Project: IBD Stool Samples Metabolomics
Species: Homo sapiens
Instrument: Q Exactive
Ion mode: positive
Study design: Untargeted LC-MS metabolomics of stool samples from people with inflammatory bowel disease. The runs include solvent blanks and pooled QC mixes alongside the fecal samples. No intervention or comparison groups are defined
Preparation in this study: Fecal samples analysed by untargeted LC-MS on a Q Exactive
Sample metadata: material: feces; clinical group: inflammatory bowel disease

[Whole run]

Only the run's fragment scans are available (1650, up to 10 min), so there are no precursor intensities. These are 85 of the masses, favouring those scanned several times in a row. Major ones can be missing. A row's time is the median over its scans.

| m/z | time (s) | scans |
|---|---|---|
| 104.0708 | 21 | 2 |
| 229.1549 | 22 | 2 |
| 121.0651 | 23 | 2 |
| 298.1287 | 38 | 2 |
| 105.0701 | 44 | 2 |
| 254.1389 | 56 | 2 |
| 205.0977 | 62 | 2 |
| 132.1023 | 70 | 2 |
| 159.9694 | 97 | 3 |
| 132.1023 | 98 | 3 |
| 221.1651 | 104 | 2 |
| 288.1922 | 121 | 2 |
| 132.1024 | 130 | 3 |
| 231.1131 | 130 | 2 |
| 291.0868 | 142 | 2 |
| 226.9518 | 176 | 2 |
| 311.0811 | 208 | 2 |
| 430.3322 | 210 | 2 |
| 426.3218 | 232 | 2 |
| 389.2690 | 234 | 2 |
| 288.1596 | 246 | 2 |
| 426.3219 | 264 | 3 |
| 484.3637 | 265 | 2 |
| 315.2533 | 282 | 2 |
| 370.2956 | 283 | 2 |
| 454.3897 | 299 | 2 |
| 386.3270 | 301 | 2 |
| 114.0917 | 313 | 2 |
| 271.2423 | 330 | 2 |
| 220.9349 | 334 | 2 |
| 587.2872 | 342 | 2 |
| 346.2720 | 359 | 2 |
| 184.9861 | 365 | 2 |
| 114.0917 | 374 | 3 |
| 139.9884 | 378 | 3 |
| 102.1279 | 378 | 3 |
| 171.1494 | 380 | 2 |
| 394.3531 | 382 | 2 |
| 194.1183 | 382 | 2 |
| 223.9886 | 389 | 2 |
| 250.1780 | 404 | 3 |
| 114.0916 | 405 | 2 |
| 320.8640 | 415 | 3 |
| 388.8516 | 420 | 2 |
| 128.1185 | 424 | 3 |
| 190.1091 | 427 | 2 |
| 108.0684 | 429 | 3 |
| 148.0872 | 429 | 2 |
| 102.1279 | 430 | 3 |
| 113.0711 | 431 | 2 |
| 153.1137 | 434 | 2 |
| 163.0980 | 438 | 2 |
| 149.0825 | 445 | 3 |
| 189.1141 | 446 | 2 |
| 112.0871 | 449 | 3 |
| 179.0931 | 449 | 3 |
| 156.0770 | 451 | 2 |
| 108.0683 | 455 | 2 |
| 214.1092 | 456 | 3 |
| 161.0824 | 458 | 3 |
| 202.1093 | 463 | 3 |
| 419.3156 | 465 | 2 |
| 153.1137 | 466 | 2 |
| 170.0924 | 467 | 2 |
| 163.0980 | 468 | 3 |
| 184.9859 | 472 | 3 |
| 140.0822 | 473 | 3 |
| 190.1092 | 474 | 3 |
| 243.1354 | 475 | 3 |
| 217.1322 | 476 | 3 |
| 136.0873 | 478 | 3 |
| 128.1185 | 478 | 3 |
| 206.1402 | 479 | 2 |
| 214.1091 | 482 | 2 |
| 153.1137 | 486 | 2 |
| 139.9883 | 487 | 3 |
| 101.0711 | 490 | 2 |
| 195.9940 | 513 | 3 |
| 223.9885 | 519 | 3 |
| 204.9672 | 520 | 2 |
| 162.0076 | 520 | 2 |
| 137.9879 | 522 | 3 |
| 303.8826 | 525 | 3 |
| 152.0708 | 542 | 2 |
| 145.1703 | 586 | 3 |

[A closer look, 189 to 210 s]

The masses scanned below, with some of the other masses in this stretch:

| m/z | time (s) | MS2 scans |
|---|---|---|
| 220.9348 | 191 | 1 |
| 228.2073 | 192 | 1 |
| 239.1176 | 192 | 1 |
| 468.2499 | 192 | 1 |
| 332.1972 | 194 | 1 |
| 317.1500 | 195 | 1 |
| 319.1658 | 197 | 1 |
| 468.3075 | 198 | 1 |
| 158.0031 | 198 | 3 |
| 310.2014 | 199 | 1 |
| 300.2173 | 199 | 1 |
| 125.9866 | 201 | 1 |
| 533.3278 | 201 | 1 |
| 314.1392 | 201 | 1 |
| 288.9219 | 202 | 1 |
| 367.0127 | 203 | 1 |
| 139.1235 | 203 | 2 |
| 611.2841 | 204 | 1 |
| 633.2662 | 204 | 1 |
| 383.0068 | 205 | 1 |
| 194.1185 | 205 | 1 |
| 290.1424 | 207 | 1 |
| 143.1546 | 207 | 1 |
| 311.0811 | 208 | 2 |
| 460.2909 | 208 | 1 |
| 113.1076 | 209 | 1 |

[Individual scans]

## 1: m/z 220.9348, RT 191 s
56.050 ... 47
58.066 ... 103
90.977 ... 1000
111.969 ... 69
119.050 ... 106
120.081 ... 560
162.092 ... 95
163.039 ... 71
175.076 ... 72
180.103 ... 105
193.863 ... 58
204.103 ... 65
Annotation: Reads as inorganic or metal-containing ion. A better scan would help confirm this.

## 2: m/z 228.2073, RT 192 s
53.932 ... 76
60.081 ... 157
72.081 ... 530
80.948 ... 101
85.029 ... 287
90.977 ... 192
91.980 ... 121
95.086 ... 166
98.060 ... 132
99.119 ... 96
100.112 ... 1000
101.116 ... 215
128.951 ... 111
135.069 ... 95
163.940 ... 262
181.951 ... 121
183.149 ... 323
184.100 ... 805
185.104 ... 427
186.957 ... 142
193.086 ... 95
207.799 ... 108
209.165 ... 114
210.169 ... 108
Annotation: Best ion formula, uncertain: C12H26N3O+. This spectrum alone may not be enough to confirm it.

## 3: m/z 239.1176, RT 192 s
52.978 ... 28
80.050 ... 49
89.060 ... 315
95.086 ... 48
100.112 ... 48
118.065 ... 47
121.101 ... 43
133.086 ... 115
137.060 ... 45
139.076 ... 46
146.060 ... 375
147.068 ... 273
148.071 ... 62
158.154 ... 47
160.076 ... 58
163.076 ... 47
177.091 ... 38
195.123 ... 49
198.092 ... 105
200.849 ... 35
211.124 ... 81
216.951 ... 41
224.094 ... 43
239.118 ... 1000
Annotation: Ion C15H15N2O+, likely [M+H]+ of C15H14N2O; structure open. A better scan would help confirm this.
Chance of each structure for C15H14N2O [M+H]+: 9% 1-methyl-3-(pyridin-4-ylmethyl)-3H-indol-2-one, CN1C(=O)C(Cc2ccncc2)c2ccccc21; 3% 1-methyl-3-(pyridin-3-ylmethyl)-3H-indol-2-one, CN1C(=O)C(Cc2cccnc2)c2ccccc21; 88% other
Peak assignments: 80.050: C5H6N+ (C10H9NO lost); 95.086: C7H11+ (C8H4N2O lost); 118.065: C8H8N+ (C7H7NO lost); 146.060: C9H8NO+ (C6H7N lost); 147.068: C9H9NO+•; 160.076: C10H10NO+ (C5H5N lost); 198.092: C13H12NO+ (C2H3N lost); 211.124: C14H15N2+ (CO lost); 239.118: C15H15N2O+ (precursor)

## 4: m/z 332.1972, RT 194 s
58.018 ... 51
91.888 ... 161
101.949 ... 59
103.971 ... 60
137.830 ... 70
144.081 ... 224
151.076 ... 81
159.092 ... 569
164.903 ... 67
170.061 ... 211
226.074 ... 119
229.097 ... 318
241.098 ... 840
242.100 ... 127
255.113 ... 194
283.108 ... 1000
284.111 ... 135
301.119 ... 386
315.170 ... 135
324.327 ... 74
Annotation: Ion C18H26N3O3+, likely [M+H]+ of C18H25N3O3; structure open. Some main peaks are unassigned, so the spectrum may be mixed.

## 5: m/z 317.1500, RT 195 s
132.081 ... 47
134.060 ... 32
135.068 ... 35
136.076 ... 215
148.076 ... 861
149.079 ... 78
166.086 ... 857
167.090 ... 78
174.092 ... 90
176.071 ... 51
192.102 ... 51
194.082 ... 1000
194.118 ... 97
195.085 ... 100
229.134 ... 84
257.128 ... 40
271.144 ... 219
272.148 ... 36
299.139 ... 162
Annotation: Ion C17H21N2O4+, likely [M+H]+ of C17H20N2O4; structure open.
Chance of each structure for C17H20N2O4 [M+H]+: 13% Cc1c(C=O)[nH]c(Cc2[nH]c(C=O)c(C)c2CCC(=O)O)c1C (in silico); 3% Cc1c(C=O)[nH]c(Cc2[nH]c(C=O)c(CCC(=O)O)c2C)c1C (in silico); 84% other
Peak assignments: 132.081: C9H10N+ (C8H11NO4 lost); 136.076: C8H10NO+ (C9H11NO3 lost); 148.076: C9H10NO+ (C8H11NO3 lost); 166.086: C9H12NO2+ (C8H9NO2 lost); 174.092: C11H12NO+ (C6H9NO3 lost); 176.071: C10H10NO2+ (C7H11NO2 lost); 192.102: C11H14NO2+ (C6H7NO2 lost); 194.082: C10H12NO3+ (C7H9NO lost); 194.118: C11H16NO2+ (C6H5NO2 lost); 229.134: C14H17N2O+ (C3H4O3 lost); 257.128: C15H17N2O2+ (C2H4O2 lost); 271.144: C16H19N2O2+ (CH2O2 lost); 299.139: C17H19N2O3+ (H2O lost)

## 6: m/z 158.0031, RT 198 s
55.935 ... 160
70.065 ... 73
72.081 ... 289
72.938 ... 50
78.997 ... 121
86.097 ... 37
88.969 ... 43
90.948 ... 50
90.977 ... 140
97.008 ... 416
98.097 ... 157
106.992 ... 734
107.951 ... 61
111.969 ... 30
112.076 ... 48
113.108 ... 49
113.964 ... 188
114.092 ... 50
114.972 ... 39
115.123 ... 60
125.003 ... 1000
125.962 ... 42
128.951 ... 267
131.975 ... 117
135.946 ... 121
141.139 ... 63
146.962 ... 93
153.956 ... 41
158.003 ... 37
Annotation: No confident match or formula.

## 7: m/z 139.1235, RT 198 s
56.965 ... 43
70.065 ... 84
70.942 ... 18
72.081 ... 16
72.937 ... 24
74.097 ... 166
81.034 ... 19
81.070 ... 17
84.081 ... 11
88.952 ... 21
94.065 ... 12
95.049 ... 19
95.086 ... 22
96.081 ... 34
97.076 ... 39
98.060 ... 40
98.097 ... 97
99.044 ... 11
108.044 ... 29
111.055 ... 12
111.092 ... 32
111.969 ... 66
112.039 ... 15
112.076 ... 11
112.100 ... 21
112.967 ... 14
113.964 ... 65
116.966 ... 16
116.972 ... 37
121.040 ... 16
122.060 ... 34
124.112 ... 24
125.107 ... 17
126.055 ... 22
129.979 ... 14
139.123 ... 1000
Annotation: Best ion formula, uncertain: C8H15N2+. This spectrum alone may not be enough to confirm it.
Peak assignments: 70.065: C4H8N+ (C4H7N lost); 72.081: C4H10N+ (C4H5N lost); 74.097: C4H12N+ (C4H3N lost); 81.070: C6H9+ (C2H6N2 lost); 84.081: C5H10N+ (C3H5N lost); 94.065: C6H8N+ (C2H7N lost); 95.086: C7H11+ (CH4N2 lost); 96.081: C6H10N+ (C2H5N lost); 97.076: C5H9N2+ (C3H6 lost); 98.097: C6H12N+ (C2H3N lost); 111.092: C6H11N2+ (C2H4 lost); 125.107: C7H13N2+ (CH2 lost); 139.123: C8H15N2+ (precursor)

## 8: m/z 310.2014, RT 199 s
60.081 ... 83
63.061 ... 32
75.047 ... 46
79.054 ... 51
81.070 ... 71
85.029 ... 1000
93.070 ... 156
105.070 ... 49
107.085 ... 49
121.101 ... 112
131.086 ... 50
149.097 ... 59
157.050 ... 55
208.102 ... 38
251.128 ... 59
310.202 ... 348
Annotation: CAR 10:3, C17H27NO4, [M+H]+; acylcarnitine by its class-specific fragments.
Peak assignments: 60.081: C3H10N+; 79.054: C6H7+; 81.070: C6H9+; 85.029: C4H5O2+; 93.070: C7H9+; 105.070: C8H9+; 107.085: C8H11+; 121.101: C9H13+ (C8H15NO4 lost); 131.086: C10H11+ (C7H17NO4 lost); 149.097: C10H13O+ (C7H15NO3 lost); 157.050: C7H9O4+ (C10H19N lost); 251.128: C14H19O4+ (C3H9N lost); 310.202: C17H28NO4+ (precursor)

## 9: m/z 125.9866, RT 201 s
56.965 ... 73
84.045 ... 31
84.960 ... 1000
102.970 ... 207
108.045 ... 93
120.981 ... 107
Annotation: Probably not a sample metabolite as such: calcium adduct ion, CaC3H4NO2+.

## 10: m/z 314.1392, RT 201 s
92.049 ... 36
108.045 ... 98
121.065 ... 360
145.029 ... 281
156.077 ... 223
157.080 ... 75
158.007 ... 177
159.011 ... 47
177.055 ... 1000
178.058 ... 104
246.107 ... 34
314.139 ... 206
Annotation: The ion is C18H20NO4+.
Peak assignments: 108.045: C6H6NO+; 121.065: C8H9O+ (C10H11NO3 lost); 145.029: C9H5O2+ (C9H15NO2 lost); 177.055: C10H9O3+ (C8H11NO lost); 314.139: C18H20NO4+ (precursor)

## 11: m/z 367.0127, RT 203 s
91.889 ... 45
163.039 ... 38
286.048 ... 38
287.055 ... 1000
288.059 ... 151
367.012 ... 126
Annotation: Best ion formula, uncertain: C15H11O9S+.
Peak assignments: 287.055: C15H11O6+ (SO3 lost); 367.012: C15H11O9S+ (precursor)

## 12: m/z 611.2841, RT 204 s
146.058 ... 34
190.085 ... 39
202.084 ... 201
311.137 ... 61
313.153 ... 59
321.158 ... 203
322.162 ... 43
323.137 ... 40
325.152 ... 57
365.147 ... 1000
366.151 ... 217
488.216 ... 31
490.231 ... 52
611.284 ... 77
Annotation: Ion C33H40N4NaO6+, likely [M+Na]+ of C33H40N4O6; structure open. Class: Tetrapyrroles and derivatives.
Chance of each structure for C33H40N4O6 [M+Na]+: 46% C=CC1=C(C)C(Cc2[nH]c(Cc3[nH]c(CC4NC(=O)C(C)=C4C=C)c(C)c3CCC(=O)O)c(CCC(=O)O)c2C)NC1=O; 4% C=CC1=C(C)C(Cc2[nH]c(Cc3[nH]c(CC4NC(=O)C(C=C)=C4C)c(C)c3CCC(=O)O)c(CCC(=O)O)c2C)NC1=O (in silico); 50% other
Peak assignments: 202.084: C10H13NNaO2+; 311.137: C16H20N2NaO3+; 313.153: C16H22N2NaO3+; 321.158: C18H22N2NaO2+; 323.137: C17H20N2NaO3+; 325.152: C17H22N2NaO3+; 365.147: C19H22N2NaO4+; 490.231: C26H33N3NaO5+ (C7H7NO lost); 611.284: C33H40N4NaO6+ (precursor)

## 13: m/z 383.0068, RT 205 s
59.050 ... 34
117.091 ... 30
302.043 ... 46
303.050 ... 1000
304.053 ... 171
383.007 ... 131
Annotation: Precursor loses SO3 to 303.050. Ranked ion formulas (unconfirmed): C15H11O10S+, score 0.29.

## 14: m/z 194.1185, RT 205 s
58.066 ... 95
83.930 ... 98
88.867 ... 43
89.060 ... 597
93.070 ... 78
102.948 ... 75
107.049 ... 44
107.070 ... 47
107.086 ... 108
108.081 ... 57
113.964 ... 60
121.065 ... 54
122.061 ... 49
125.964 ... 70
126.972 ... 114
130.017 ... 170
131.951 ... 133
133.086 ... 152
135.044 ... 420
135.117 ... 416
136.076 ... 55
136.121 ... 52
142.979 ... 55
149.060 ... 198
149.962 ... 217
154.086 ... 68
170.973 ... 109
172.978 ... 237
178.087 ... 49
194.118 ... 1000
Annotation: Best ion formula, uncertain: C11H16NO2+. A better scan would help confirm this.
Peak assignments: 58.066: C3H8N+ (C8H8O2 lost); 93.070: C7H9+ (C4H7NO2 lost); 107.049: C7H7O+ (C4H9NO lost); 107.086: C8H11+ (C3H5NO2 lost); 108.081: C7H10N+ (C4H6O2 lost); 121.065: C8H9O+ (C3H7NO lost); 122.061: C7H8NO+ (C4H8O lost); 135.044: C8H7O2+ (C3H9N lost); 135.117: C10H15+ (CHNO2 lost); 136.076: C8H10NO+ (C3H6O lost); 149.060: C9H9O2+ (C2H7N lost); 154.086: C8H12NO2+ (C3H4 lost); 178.087: C10H12NO2+ (CH4 lost); 194.118: C11H16NO2+ (precursor)

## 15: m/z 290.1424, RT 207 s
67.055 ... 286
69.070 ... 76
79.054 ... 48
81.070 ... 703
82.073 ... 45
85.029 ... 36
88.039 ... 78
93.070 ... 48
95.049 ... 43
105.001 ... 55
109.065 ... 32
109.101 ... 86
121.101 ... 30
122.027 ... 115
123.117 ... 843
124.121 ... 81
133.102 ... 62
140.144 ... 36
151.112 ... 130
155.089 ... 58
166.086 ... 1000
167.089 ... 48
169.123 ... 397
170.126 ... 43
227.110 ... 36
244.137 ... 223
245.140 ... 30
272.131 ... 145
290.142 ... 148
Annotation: Ion C13H24NO4S+, likely [M+H]+ of C13H23NO4S; structure open.
Peak assignments: 67.055: C5H7+; 69.070: C5H9+; 79.054: C6H7+; 81.070: C6H9+; 88.039: C3H6NO2+; 93.070: C7H9+ (C6H15NO4S lost); 95.049: C6H7O+ (C7H17NO3S lost); 105.001: C3H5O2S+ (C10H19NO2 lost); 109.101: C8H13+ (C5H11NO4S lost); 122.027: C3H8NO2S+ (C10H16O2 lost); 123.117: C9H15+ (C4H9NO4S lost); 133.102: C10H13+; 151.112: C10H15O+ (C3H9NO3S lost); 155.089: C9H15S+ (C4H9NO4 lost); 166.086: C9H12NO2+; 169.123: C10H17O2+ (C3H7NO2S lost); 244.137: C12H22NO2S+ (CH2O2 lost); 272.131: C13H22NO3S+ (H2O lost); 290.142: C13H24NO4S+ (precursor)

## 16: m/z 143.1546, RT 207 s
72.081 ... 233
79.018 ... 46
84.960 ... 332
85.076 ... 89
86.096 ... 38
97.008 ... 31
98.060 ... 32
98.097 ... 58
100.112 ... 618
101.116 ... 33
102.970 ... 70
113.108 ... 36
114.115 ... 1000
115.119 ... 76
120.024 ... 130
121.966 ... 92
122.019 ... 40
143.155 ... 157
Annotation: Ion C8H19N2+, likely [M+H]+ of C8H18N2; structure open.
Peak assignments: 72.081: C4H10N+ (C4H9N lost); 85.076: C4H9N2+ (C4H10 lost); 98.097: C6H12N+ (C2H7N lost); 100.112: C6H14N+ (C2H5N lost); 143.155: C8H19N2+ (precursor)

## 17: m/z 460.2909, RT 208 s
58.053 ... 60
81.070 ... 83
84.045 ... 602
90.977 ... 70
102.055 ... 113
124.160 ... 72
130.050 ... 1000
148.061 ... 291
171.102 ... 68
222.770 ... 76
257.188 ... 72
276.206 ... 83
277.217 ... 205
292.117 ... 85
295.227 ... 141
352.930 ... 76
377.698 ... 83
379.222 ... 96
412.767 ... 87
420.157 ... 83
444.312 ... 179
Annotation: Ion C23H42NO8+, likely [M+H]+ of C23H41NO8; structure open.
Chance of each structure for C23H41NO8 [M+H]+: 13% O=C(O)CCCCCCCC(O)CCCCCCCCC(=O)NC(CCC(=O)O)C(=O)O (in silico); 3% CCCCCCCCC1OOC(CCCCCCCC(=O)NC(CCC(=O)O)C(=O)O)O1 (in silico); 84% other
Peak assignments: 81.070: C6H9+; 84.045: C4H6NO+; 102.055: C4H8NO2+; 130.050: C5H8NO3+; 148.061: C5H10NO4+; 171.102: C9H15O3+; 277.217: C18H29O2+ (C5H13NO6 lost); 295.227: C18H31O3+ (C5H11NO5 lost)

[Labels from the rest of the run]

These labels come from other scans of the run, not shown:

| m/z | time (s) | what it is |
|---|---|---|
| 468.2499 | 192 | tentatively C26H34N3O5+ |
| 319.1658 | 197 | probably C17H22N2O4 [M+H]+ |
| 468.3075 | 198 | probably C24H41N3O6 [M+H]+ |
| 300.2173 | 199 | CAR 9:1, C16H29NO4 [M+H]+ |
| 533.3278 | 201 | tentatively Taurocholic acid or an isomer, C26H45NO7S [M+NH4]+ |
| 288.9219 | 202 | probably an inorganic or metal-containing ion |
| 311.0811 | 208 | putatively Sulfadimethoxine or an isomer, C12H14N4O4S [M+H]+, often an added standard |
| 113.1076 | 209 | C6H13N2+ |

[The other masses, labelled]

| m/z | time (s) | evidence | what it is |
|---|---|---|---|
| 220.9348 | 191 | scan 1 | probably an inorganic or metal-containing ion |
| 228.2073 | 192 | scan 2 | tentatively C12H26N3O+ |
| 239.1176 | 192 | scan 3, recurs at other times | probably C15H14N2O [M+H]+ (perhaps background, or a peak's tail) |
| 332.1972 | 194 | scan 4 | probably C18H25N3O3 [M+H]+ (the spectrum may be mixed) |
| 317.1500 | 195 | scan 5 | probably C17H20N2O4 [M+H]+ |
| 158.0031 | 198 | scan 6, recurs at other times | unassigned (perhaps background, or a peak's tail) |
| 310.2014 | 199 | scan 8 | CAR 10:3, C17H27NO4 [M+H]+ |
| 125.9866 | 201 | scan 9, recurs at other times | probably a calcium adduct ion (perhaps background, or a peak's tail) |
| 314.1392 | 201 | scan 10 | C18H20NO4+ |
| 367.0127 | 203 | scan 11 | tentatively C15H11O9S+ |
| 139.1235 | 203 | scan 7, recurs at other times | tentatively C8H15N2+ (perhaps background, or a peak's tail) |
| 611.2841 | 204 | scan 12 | probably C33H40N4O6 [M+Na]+ |
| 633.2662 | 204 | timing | probably [M+2Na-H]+ of the molecule that gives 611.2841 (C33H40N4O6) |
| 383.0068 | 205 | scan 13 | unassigned |
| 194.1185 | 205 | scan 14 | tentatively C11H16NO2+ |
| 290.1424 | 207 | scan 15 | probably C13H23NO4S [M+H]+ |
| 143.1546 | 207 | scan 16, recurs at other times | probably C8H18N2 [M+H]+ (perhaps background, or a peak's tail) |
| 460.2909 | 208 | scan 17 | probably C23H41NO8 [M+H]+ |

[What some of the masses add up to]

- At 204 s, 2 masses probably come from one molecule, C33H40N4O6: 611.2841 [M+Na]+ and 633.2662 [M+2Na-H]+.